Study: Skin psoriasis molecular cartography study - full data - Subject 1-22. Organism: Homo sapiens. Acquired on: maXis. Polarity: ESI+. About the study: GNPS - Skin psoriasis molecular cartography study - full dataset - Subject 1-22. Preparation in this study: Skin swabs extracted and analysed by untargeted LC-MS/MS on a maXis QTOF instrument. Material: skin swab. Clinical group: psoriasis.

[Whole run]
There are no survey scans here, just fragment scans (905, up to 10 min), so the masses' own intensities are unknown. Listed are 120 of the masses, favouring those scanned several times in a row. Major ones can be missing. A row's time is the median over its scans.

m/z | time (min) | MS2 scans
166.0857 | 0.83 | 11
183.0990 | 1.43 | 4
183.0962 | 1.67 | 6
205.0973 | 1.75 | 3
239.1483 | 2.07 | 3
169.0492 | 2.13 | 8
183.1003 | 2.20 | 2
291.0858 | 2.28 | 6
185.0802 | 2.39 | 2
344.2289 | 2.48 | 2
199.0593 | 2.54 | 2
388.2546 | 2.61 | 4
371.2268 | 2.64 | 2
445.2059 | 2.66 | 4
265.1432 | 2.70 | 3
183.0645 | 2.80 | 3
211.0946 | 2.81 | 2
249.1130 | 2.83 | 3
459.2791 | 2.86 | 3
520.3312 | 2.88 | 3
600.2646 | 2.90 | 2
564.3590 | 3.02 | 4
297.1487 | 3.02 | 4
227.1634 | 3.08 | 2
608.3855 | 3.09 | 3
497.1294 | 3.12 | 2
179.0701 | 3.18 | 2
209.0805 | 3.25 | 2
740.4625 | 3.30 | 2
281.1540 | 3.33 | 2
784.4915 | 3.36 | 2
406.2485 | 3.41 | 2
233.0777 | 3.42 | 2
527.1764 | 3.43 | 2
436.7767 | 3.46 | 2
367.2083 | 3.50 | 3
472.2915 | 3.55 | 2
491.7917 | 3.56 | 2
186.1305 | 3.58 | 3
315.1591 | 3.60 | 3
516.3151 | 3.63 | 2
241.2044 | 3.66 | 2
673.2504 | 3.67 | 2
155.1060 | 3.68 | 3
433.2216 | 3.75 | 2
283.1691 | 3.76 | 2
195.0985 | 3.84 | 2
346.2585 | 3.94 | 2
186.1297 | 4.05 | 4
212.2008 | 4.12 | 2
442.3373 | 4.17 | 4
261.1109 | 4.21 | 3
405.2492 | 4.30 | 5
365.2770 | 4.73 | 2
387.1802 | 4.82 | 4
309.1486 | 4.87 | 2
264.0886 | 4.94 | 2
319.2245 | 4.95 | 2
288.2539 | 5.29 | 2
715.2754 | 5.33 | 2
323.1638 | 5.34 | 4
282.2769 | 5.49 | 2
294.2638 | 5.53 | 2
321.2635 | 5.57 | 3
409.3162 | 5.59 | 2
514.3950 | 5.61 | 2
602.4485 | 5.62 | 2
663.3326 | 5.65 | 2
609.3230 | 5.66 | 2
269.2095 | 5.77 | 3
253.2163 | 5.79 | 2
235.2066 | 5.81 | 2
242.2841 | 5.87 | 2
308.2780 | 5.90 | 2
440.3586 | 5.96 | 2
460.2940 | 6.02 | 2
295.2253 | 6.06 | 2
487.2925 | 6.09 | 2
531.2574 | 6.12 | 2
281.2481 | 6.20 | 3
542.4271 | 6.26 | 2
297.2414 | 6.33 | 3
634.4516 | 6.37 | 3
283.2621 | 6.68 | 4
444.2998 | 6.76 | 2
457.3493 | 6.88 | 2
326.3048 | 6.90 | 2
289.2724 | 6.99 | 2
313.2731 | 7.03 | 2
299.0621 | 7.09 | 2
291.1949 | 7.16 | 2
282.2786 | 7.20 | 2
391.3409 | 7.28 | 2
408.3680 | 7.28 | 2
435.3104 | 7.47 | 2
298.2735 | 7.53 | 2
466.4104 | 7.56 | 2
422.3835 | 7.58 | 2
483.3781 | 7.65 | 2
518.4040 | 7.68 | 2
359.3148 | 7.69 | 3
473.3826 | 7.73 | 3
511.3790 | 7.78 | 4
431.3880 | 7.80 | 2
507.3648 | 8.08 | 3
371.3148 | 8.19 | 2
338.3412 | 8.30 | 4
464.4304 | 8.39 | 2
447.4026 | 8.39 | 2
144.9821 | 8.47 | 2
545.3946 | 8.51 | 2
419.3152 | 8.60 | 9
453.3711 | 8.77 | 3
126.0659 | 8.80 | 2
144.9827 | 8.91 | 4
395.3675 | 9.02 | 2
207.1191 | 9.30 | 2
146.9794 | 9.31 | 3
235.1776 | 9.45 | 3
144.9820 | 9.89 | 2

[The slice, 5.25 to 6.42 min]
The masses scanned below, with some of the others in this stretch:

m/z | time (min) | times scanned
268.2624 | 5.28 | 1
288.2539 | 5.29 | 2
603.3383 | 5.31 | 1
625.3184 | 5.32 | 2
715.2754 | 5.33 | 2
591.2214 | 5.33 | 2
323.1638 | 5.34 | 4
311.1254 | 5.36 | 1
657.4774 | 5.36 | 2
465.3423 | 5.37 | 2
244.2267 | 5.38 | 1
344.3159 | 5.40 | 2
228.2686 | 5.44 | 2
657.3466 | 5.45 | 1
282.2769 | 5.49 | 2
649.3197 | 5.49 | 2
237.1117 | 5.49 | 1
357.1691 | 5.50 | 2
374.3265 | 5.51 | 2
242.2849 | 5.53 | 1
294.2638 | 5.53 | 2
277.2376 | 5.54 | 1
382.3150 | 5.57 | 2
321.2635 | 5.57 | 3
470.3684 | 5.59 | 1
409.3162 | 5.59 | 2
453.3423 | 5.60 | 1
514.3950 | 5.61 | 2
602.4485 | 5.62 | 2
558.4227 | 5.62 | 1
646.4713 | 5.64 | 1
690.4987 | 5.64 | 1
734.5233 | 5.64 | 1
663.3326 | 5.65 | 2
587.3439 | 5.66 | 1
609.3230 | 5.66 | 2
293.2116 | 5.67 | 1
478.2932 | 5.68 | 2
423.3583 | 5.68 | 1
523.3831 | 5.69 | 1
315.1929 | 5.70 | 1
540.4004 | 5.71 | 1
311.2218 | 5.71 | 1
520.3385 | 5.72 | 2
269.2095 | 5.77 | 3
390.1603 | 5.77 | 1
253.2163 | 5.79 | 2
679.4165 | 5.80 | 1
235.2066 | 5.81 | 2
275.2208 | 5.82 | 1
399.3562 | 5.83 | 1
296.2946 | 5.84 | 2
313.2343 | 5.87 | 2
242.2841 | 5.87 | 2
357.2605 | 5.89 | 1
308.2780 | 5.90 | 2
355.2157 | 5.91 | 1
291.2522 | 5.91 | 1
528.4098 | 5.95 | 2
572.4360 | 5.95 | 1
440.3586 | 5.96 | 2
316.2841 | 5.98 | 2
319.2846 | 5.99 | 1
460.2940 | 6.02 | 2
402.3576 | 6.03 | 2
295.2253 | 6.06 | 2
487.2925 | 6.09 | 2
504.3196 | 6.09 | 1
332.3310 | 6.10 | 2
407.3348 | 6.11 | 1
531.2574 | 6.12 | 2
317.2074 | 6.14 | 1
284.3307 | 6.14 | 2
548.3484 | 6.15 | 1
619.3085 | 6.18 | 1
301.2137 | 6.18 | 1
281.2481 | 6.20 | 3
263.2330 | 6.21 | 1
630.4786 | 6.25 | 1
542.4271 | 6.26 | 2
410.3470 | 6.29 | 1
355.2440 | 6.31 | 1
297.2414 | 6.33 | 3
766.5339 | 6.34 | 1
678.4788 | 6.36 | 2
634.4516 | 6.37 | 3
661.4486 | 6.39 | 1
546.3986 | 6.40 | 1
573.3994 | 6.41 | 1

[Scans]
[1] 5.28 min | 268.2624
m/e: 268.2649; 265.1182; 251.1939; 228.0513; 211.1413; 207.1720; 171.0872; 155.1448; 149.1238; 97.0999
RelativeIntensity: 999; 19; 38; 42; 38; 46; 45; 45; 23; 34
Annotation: Tentative composition C17H34NO+. This scan alone may not settle the call.

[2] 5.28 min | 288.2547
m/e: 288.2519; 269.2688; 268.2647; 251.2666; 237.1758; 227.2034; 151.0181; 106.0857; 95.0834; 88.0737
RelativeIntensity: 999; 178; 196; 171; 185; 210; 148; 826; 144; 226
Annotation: Tentatively Lauryl diethanolamide, CCCCCCCCCCCC(=O)N(CCO)CCO or a related isomer (C16H33NO3, [M+H]+). Much of the strong signal is not assigned to this ion.

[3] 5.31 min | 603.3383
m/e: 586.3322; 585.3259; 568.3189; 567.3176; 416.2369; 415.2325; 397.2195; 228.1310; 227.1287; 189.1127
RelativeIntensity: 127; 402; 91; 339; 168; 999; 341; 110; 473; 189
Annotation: Tentative composition C30H51O12+.
Assigned peaks:
189.1127 C9H17O4+
227.1287 C12H19O4+
397.2195 C21H33O7+
415.2325 C21H35O8+
567.3176 C30H47O10+ loss of 2 H2O
585.3259 C30H49O11+ loss of H2O

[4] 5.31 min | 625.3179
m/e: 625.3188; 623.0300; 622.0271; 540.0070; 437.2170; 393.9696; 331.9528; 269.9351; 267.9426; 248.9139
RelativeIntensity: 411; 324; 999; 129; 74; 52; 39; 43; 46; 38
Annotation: Tentative composition C30H50NaO12+. This ion alone may not settle the call. Much of the strong signal is not assigned to this ion.

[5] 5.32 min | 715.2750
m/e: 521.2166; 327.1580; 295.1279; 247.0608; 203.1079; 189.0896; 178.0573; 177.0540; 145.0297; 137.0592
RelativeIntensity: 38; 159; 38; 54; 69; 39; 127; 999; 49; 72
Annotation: Likely COc1cc(C=CC(=O)OCC(Cc2ccc(O)c(OC)c2)C(COC(=O)C=Cc2ccc(O)c(OC)c2)Cc2ccc(O)c(OC)c2)ccc1O (C40H42O12, [M+H]+). Class: Dibenzylbutane lignans.
Assigned peaks:
137.0592 C8H9O2+
177.0540 C10H9O3+ feruloyl acylium
203.1079 C13H15O2+
247.0608 C13H11O5+
327.1580 C20H23O4+
Ranked candidates for C40H42O12 [M+H]+:
COc1cc(C=CC(=O)OCC(Cc2ccc(O)c(OC)c2)C(COC(=O)C=Cc2ccc(O)c(OC)c2)Cc2ccc(O)c(OC)c2)ccc1O: 0.73
COc1ccc(C=CC(=O)OCC(Cc2ccc(O)c(OC)c2)C(COC(=O)C=Cc2ccc(O)c(OC)c2)Cc2ccc(O)c(OC)c2)cc1O: 0.04
something else: 0.23

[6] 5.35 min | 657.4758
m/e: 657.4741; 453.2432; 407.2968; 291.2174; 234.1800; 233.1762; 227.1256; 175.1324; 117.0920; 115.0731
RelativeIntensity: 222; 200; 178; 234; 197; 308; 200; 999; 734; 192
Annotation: Likely PPG (11), CC(O)COC(C)COC(C)COC(C)COC(C)COC(C)COC(C)COC(C)COC(C)COC(C)COC(C)CO (C33H68O12, [M+H]+). This scan alone may not settle the call.
Assigned peaks:
117.0920 C6H13O2+
175.1324 C9H19O3+
233.1762 C12H25O4+
291.2174 C15H31O5+
407.2968 C21H43O7+
657.4741 C33H69O12+ precursor
Ranked candidates for C33H68O12 [M+H]+:
PPG (11), CC(O)COC(C)COC(C)COC(C)COC(C)COC(C)COC(C)COC(C)COC(C)COC(C)COC(C)CO: 0.78
something else: 0.22

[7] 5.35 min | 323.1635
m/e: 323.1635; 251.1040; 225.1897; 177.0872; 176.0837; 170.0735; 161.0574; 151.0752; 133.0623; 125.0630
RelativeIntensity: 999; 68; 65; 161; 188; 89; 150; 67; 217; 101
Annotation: Tentative composition C21H23O3+. This scan alone may not settle the call.

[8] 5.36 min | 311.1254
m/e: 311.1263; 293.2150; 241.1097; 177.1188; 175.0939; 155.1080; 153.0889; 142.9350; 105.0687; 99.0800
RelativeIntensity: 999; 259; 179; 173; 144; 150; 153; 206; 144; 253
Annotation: Tentative composition C19H19O4+. The call may need more than this one scan.

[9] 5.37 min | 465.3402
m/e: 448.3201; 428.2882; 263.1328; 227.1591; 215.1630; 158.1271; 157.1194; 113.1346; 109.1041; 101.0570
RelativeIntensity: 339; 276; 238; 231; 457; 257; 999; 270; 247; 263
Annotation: Tentative composition C24H49O8+. This scan alone may not settle the call. Much of the strong signal is not assigned to this ion.

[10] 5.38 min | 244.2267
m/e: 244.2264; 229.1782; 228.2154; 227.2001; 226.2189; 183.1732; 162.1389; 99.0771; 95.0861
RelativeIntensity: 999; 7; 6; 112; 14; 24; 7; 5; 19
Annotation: The ion is C14H30NO2+. Class: Organonitrogen compounds.
Assigned peaks:
95.0861 C7H11+
183.1732 C12H23O+ loss of C2H7NO
227.2001 C14H27O2+ loss of NH3
244.2264 C14H30NO2+ precursor

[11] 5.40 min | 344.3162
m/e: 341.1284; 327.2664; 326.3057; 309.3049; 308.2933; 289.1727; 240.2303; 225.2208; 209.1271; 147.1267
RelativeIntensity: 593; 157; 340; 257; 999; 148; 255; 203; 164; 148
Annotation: The ion is C20H42NO3+. Much of the strong signal is not assigned to this ion.

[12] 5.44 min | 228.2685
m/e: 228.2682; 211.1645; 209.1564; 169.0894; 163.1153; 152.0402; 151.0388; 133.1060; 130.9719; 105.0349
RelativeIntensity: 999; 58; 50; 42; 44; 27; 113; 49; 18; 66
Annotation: Tentative composition C15H34N+.

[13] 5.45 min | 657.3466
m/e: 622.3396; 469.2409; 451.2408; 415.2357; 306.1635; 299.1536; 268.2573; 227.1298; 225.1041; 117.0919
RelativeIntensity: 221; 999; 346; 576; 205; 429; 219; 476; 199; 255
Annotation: Small ions: 117.0919 C6H13O2+. No confident formula. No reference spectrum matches.

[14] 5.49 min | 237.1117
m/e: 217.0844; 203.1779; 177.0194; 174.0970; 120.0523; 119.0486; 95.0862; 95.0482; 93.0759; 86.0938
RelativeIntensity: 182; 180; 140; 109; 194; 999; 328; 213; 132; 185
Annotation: Tentative formulas, best first: C13H17O4+, score 0.74. The first would be C13H16O4 as [M+H]+. If C13H17O4+: fragments: 119.0486 C8H7O+, 95.0862 C7H11+, 95.0482 C6H7O+. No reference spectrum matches.

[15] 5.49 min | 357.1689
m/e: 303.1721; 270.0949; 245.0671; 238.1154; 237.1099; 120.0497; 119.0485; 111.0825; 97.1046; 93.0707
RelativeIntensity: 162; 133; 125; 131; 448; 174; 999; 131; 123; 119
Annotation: Tentative composition C21H25O5+.

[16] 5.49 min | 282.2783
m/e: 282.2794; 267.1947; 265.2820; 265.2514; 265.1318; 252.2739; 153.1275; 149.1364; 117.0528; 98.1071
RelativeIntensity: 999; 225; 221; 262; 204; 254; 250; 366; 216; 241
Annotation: Tentative composition C18H36NO+.

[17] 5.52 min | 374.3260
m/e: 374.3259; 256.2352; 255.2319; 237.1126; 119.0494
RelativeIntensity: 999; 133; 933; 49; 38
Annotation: Tentatively bis(2-hydroxyethyl)-methyl-(2-tetradecanoyloxyethyl)azanium, CCCCCCCCCCCCCC(=O)OCC[N+](C)(CCO)CCO or a related isomer (C21H44NO4, [M]+).
Assigned peaks:
119.0494 C8H7O+
255.2319 C16H31O2+
374.3259 C21H44NO4+ precursor

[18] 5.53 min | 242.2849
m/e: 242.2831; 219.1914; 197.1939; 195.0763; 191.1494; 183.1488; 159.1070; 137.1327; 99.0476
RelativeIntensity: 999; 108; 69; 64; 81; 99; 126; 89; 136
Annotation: Tentative composition C16H36N+.

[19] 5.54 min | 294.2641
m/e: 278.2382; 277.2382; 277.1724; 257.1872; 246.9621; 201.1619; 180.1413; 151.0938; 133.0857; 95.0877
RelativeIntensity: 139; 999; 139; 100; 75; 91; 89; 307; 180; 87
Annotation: Ion C15H36NO4+, likely [M+NH4]+ of C15H32O4; structure open. Class: Organooxygen compounds. This scan alone may not settle the call.
Assigned peaks:
277.2382 C15H33O4+ loss of NH3
Ranked candidates for C15H32O4 [M+NH4]+:
2-[2-(2-nonoxyethoxy)ethoxy]ethanol, CCCCCCCCCOCCOCCOCCO: 0.39
2-[2-[2-(6-methyloctoxy)ethoxy]ethoxy]ethanol, CCC(C)CCCCCOCCOCCOCCO: 0.03
something else: 0.58

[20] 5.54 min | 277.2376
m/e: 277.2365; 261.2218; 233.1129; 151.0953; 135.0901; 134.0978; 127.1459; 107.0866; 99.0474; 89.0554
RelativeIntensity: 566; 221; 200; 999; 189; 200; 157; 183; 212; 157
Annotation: Comes out with scan 19, and together they fit one molecule, C15H32O4, as [M+NH4]+ there and [M+H]+ here. That would make the ion C15H33O4+.

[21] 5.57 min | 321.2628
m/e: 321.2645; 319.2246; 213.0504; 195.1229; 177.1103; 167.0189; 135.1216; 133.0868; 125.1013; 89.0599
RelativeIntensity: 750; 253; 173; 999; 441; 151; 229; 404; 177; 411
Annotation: Tentative composition C17H37O5+.

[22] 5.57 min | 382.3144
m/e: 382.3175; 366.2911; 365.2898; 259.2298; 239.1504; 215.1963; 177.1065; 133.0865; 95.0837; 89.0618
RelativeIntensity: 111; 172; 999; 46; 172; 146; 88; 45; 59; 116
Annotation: Neutral losses: NH3 to 365.2898. No confident formula. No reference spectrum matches.

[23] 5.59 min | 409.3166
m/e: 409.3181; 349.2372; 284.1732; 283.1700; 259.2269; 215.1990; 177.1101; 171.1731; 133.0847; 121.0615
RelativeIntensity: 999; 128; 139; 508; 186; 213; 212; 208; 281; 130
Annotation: Tentative composition C21H45O7+. This scan alone may not settle the call.

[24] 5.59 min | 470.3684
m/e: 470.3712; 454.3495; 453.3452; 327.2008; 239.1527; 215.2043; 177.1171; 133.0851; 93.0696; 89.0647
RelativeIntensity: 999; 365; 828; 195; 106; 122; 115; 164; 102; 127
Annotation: Ion C23H52NO8+, likely [M+NH4]+ of C23H48O8; structure open. This scan alone may not settle the call.
Assigned peaks:
93.0696 C7H9+
133.0851 C6H13O3+
239.1527 C13H21NO3+•
327.2008 C14H31O8+
453.3452 C23H49O8+ loss of NH3
470.3712 C23H52NO8+ precursor
Ranked candidates for C23H48O8 [M+NH4]+:
CCCCCCCCCOCCOCCOCCOCCOCCOCCOCCO: 0.43
something else: 0.57

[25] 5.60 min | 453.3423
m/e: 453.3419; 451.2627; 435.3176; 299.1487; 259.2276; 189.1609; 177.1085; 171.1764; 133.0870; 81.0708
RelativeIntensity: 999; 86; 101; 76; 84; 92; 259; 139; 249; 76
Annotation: Elutes with scan 24, and the two masses fit one molecule, C23H48O8, as [M+NH4]+ there and [M+H]+ here. That would make the ion C23H49O8+.

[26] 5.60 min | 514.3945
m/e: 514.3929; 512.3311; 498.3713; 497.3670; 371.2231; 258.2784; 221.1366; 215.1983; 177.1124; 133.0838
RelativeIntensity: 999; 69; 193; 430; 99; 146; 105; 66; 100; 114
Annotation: Tentative composition C25H56NO9+.
Assigned peaks:
177.1124 C8H17O4+
221.1366 C10H21O5+
258.2784 C16H36NO+
497.3670 C25H53O9+ loss of NH3
514.3929 C25H56NO9+ precursor

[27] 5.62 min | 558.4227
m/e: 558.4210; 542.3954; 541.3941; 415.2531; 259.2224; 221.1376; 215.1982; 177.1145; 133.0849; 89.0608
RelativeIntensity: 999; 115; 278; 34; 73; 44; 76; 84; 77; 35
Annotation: The ion is C27H60NO10+. Class: Organooxygen compounds.
Assigned peaks:
89.0608 C4H9O2+
133.0849 C6H13O3+
177.1145 C11H15NO+•
221.1376 C10H21O5+
415.2531 C18H39O10+
541.3941 C27H57O10+ loss of NH3
558.4210 C27H60NO10+ precursor

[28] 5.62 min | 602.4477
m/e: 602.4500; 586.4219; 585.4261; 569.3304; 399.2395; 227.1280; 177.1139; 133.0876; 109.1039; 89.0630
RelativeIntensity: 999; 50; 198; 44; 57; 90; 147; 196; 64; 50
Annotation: Tentative composition C29H64NO11+.

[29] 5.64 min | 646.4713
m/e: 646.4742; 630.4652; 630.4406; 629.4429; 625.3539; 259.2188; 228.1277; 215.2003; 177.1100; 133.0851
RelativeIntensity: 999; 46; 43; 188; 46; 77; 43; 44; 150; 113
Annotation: Neutral losses: NH3 to 629.4429. No confident formula. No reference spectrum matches.

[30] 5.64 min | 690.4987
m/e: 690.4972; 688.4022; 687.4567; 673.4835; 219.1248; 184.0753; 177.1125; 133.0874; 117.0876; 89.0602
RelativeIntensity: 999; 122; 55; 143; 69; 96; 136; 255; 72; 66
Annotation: Small ions: 89.0602 C4H9O2+. Commonly read as 89.0602 (polyethylene glycol unit), though other structures fit. No confident formula. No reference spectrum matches.

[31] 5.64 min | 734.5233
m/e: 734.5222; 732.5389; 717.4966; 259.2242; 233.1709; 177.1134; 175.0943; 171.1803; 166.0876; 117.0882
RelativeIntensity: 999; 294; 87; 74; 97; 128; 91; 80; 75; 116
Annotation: Neutral losses: NH3 to 717.4966. No confident formula. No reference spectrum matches.

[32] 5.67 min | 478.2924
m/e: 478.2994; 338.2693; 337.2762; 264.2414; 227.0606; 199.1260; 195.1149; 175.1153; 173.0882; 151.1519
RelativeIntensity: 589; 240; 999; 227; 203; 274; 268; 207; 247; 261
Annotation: [M+H]+ of LPE 18:2, C23H44NO7P (rule-based lipid annotation).
Assigned peaks:
195.1149 C8H20O3P+
338.2693 C20H36NO3+

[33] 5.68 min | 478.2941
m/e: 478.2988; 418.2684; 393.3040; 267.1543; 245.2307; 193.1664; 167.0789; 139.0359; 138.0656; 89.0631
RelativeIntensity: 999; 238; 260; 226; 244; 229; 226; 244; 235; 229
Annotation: [M+H]+ of LPE 18:2, C23H44NO7P (rule-based lipid annotation).
Assigned peaks:
418.2684 C21H41NO5P+ loss of C2H4O2

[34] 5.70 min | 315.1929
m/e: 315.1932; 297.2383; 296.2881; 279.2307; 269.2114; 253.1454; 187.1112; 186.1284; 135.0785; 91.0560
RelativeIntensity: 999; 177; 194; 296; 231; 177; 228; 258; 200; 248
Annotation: Tentative composition C20H27O3+. This scan alone may not settle the call. Much of the strong signal is not assigned to this ion.

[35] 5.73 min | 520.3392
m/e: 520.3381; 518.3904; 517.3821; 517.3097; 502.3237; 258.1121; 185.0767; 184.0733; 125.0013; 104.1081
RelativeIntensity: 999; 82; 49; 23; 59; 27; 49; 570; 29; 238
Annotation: Level 3: LPC 18:2 | C26H50NO7P | [M+H]+.
Assigned peaks:
104.1081 C5H14NO+
184.0733 C5H15NO4P+
258.1121 C15H16NO3+
520.3381 C26H51NO7P+ precursor

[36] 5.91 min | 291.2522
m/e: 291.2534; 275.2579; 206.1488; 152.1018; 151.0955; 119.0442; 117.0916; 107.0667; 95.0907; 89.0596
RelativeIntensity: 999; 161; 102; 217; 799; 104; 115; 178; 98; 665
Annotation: Ion C16H35O4+, likely [M+H]+ of C16H34O4; structure open. Class: Organooxygen compounds.
Assigned peaks:
117.0916 C6H13O2+
151.0955 C6H15O4+
291.2534 C16H35O4+ precursor

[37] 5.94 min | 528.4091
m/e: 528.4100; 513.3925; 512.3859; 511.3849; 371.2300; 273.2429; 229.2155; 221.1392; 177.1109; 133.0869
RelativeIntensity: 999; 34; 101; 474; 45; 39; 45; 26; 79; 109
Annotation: Ion C26H58NO9+, likely [M+NH4]+ of C26H54O9; structure open. Class: Organooxygen compounds.
Assigned peaks:
133.0869 C6H13O3+
177.1109 C8H17O4+
221.1392 C10H21O5+
229.2155 C14H29O2+
273.2429 C16H33O3+
371.2300 C16H35O9+
511.3849 C26H55O9+ loss of NH3
528.4100 C26H58NO9+ precursor
Ranked candidates for C26H54O9 [M+NH4]+:
CCCCCCCCCCOCCOCCOCCOCCOCCOCCOCCOCCO: 0.48
CC(C)CCCCCCCOCCOCCOCCOCCOCCOCCOCCOCCO: 0.05
CCCCCC(CCC)COCCOCCOCCOCCOCCOCCOCCOCCO: 0.04
something else: 0.43

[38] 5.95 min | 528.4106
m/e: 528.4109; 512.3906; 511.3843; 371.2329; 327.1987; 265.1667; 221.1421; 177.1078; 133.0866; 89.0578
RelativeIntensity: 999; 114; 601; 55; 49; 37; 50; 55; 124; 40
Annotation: Ion C26H58NO9+, likely [M+NH4]+ of C26H54O9; structure open. Class: Organooxygen compounds.
Assigned peaks:
133.0866 C6H13O3+
327.1987 C14H31O8+
511.3843 C26H55O9+ loss of NH3
528.4109 C26H58NO9+ precursor
Ranked candidates for C26H54O9 [M+NH4]+:
CCCCCCCCCCOCCOCCOCCOCCOCCOCCOCCOCCO: 0.48
CC(C)CCCCCCCOCCOCCOCCOCCOCCOCCOCCOCCO: 0.05
CCCCCC(CCC)COCCOCCOCCOCCOCCOCCOCCOCCO: 0.04
something else: 0.43

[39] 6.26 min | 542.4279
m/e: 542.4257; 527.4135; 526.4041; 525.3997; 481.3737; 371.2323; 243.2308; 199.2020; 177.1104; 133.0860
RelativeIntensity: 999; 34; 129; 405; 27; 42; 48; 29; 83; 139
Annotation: Ion C27H60NO9+, likely [M+NH4]+ of C27H56O9; structure open. Class: Organooxygen compounds.
Assigned peaks:
133.0860 C6H13O3+
243.2308 C15H31O2+
481.3737 C25H53O8+ loss of C2H7NO
525.3997 C27H57O9+ loss of NH3
542.4257 C27H60NO9+ precursor
Ranked candidates for C27H56O9 [M+NH4]+:
CCCCCCCCCCCOCCOCCOCCOCCOCCOCCOCCOCCO: 0.44
CC(C)CCCCCCCCOCCOCCOCCOCCOCCOCCOCCOCCO (in silico): 0.03
something else: 0.53

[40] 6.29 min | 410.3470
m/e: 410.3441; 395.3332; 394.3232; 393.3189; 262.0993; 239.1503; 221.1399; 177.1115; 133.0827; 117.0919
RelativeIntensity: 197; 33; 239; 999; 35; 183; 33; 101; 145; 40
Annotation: Ion C21H48NO6+, likely [M+NH4]+ of C21H44O6; structure open. Class: Organooxygen compounds.
Assigned peaks:
117.0919 C6H13O2+
239.1503 C10H23O6+
393.3189 C21H45O6+ loss of NH3
410.3441 C21H48NO6+ precursor
Ranked candidates for C21H44O6 [M+NH4]+:
2-[2-[2-[2-(2-undecoxyethoxy)ethoxy]ethoxy]ethoxy]ethanol, CCCCCCCCCCCOCCOCCOCCOCCOCCO: 0.45
CC(C)CCCCCCCCOCCOCCOCCOCCOCCO: 0.09
CCC(C)CCCCCCCOCCOCCOCCOCCOCCO: 0.07
CCCCCCCC(C)CCOCCOCCOCCOCCOCCO: 0.04
something else: 0.35

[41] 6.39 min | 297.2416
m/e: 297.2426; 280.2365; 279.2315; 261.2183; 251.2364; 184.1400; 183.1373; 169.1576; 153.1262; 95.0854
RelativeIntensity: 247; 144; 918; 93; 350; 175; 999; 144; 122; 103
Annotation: Ion C18H33O3+, likely [M+H]+ of C18H32O3; structure open.
Assigned peaks:
95.0854 C7H11+
153.1262 C10H17O+
169.1576 C11H21O+
183.1373 C11H19O2+
251.2364 C17H31O+ loss of CH2O2
279.2315 C18H31O2+ loss of H2O
297.2426 C18H33O3+ precursor

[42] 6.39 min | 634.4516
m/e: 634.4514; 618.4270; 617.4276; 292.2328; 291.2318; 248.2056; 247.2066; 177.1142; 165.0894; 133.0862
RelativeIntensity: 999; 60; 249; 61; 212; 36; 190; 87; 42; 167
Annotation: The ion is C33H64NO10+. Class: Phenol ethers.
Assigned peaks:
133.0862 C6H13O3+
177.1142 C11H15NO+•
247.2066 C17H27O+
291.2318 C19H31O2+
617.4276 C33H61O10+ loss of NH3
634.4514 C33H64NO10+ precursor

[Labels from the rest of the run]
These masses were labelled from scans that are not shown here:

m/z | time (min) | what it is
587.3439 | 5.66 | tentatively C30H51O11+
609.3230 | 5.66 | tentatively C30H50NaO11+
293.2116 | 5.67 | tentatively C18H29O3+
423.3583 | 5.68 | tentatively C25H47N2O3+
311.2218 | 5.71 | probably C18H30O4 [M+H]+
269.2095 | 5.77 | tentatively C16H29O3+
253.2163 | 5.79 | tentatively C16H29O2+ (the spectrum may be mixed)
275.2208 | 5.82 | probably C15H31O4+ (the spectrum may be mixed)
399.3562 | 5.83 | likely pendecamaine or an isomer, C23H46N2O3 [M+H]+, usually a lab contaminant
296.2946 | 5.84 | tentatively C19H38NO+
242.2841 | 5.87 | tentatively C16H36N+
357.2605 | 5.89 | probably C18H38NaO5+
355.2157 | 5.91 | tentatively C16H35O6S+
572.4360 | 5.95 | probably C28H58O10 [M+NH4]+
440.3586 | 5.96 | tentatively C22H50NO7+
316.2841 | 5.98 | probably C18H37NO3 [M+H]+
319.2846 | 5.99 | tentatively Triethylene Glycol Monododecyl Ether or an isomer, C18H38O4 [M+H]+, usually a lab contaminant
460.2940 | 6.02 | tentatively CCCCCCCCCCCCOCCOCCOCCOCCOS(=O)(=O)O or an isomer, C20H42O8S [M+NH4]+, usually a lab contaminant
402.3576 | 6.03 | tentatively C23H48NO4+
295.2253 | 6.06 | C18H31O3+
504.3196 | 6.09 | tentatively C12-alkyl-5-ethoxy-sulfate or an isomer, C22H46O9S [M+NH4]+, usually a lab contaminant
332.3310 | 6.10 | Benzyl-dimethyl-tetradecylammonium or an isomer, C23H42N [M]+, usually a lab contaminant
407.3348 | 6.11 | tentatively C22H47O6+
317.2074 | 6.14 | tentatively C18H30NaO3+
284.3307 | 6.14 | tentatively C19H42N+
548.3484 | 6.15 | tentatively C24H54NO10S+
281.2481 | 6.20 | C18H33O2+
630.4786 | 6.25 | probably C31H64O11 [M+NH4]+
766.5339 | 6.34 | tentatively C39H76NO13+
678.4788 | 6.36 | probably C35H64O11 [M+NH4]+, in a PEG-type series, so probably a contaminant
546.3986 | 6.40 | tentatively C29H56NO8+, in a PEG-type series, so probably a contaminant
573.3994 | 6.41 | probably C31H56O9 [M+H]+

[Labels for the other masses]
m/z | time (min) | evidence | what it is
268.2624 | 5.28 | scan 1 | tentatively C17H34NO+
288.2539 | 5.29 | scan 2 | tentatively Lauryl diethanolamide or an isomer, C16H33NO3 [M+H]+ (the spectrum may be mixed), usually a lab contaminant
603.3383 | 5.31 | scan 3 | tentatively C30H51O12+
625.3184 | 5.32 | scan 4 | tentatively C30H50NaO12+ (the spectrum may be mixed)
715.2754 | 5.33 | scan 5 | likely COc1cc(C=CC(=O)OCC(Cc2ccc(O)c(OC)c2)C(COC(=O)C=Cc2ccc(O)c(OC)c2)Cc2ccc(O)c(OC)c2)ccc1O, C40H42O12 [M+H]+
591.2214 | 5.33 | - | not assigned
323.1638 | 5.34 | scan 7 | tentatively C21H23O3+
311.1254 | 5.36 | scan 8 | tentatively C19H19O4+
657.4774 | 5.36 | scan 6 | likely PPG (11), C33H68O12 [M+H]+, usually a lab contaminant
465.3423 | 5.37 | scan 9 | tentatively C24H49O8+ (the spectrum may be mixed)
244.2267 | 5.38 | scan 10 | C14H30NO2+
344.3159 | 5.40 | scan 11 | probably C20H42NO3+ (the spectrum may be mixed)
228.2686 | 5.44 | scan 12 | tentatively C15H34N+
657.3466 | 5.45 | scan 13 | not assigned
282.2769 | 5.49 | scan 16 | tentatively C18H36NO+
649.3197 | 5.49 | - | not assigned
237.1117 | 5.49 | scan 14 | not assigned
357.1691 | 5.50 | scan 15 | tentatively C21H25O5+
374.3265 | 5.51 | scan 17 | tentatively bis(2-hydroxyethyl)-methyl-(2-tetradecanoyloxyethyl)azanium or an isomer, C21H44NO4 [M]+, usually a lab contaminant
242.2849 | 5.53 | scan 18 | tentatively C16H36N+
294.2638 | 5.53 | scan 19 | probably C15H32O4 [M+NH4]+
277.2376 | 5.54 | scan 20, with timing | probably [M+H]+ of the molecule that gives 294.2638 (C15H32O4)
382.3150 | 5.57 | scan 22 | not assigned
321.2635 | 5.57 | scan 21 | tentatively C17H37O5+
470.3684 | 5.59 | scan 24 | probably C23H48O8 [M+NH4]+, in a PEG-type series, so probably a contaminant
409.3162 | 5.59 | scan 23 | tentatively C21H45O7+
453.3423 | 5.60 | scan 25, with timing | probably [M+H]+ of the molecule that gives 470.3684 (C23H48O8), in a PEG-type series, so probably a contaminant
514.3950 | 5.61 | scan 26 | tentatively C25H56NO9+, in a PEG-type series, so probably a contaminant
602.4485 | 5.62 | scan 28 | tentatively C29H64NO11+, in a PEG-type series, so probably a contaminant
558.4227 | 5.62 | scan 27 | C27H60NO10+, in a PEG-type series, so probably a contaminant
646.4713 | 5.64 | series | probably an ethoxylated polymer, in a series with steps of C2H4O
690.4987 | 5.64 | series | probably an ethoxylated polymer, in a series with steps of C2H4O
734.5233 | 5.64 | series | probably an ethoxylated polymer, in a series with steps of C2H4O
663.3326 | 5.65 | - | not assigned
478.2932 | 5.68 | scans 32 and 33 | LPE 18:2, C23H44NO7P [M+H]+
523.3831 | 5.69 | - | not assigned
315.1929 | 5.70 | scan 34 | tentatively C20H27O3+ (the spectrum may be mixed)
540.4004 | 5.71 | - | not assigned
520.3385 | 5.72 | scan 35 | LPC 18:2, C26H50NO7P [M+H]+
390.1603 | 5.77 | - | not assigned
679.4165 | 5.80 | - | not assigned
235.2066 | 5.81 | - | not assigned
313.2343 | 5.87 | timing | probably [M+Na]+ of the molecule that gives 291.2522 (C16H34O4)
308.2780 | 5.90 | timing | probably [M+NH4]+ of the molecule that gives 291.2522 (C16H34O4)
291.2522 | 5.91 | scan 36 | probably C16H34O4 [M+H]+
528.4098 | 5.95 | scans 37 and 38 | probably C26H54O9 [M+NH4]+
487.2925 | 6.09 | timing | probably [M+H]+ of the molecule that gives 504.3196 (tentatively C12-alkyl-5-ethoxy-sulfate or an isomer), usually a lab contaminant
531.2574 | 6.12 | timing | probably [M+2Na-H]+ of the molecule that gives 504.3196 (tentatively C12-alkyl-5-ethoxy-sulfate or an isomer), usually a lab contaminant
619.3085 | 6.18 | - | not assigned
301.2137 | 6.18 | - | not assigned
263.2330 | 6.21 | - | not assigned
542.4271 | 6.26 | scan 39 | probably C27H56O9 [M+NH4]+
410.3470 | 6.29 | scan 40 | probably C21H44O6 [M+NH4]+
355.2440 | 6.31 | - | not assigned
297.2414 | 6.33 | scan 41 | probably C18H32O3 [M+H]+
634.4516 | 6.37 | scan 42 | C33H64NO10+, in a PEG-type series, so probably a contaminant
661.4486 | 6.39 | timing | probably [M+H]+ of the molecule that gives 678.4788 (C35H64O11), in a PEG-type series, so probably a contaminant

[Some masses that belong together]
- At 5.53 min, 2 masses probably come from one molecule, C15H32O4: 294.2638 [M+NH4]+ and 277.2376 [M+H]+.
- At 5.59 min, 2 masses probably come from one molecule, C23H48O8, in a PEG-type series, so probably a contaminant: 470.3684 [M+NH4]+ and 453.3423 [M+H]+.
- At 5.91 min, 3 masses probably come from one molecule, C16H34O4: 291.2522 [M+H]+, 313.2343 [M+Na]+ and 308.2780 [M+NH4]+.
- At 6.09 min, 3 masses probably come from one molecule, tentatively C12-alkyl-5-ethoxy-sulfate or an isomer (C22H46O9S), usually a lab contaminant: 504.3196 [M+NH4]+, 487.2925 [M+H]+ and 531.2574 [M+2Na-H]+.
- At 6.36 min, 2 masses probably come from one molecule, C35H64O11, in a PEG-type series, so probably a contaminant: 678.4788 [M+NH4]+ and 661.4486 [M+H]+.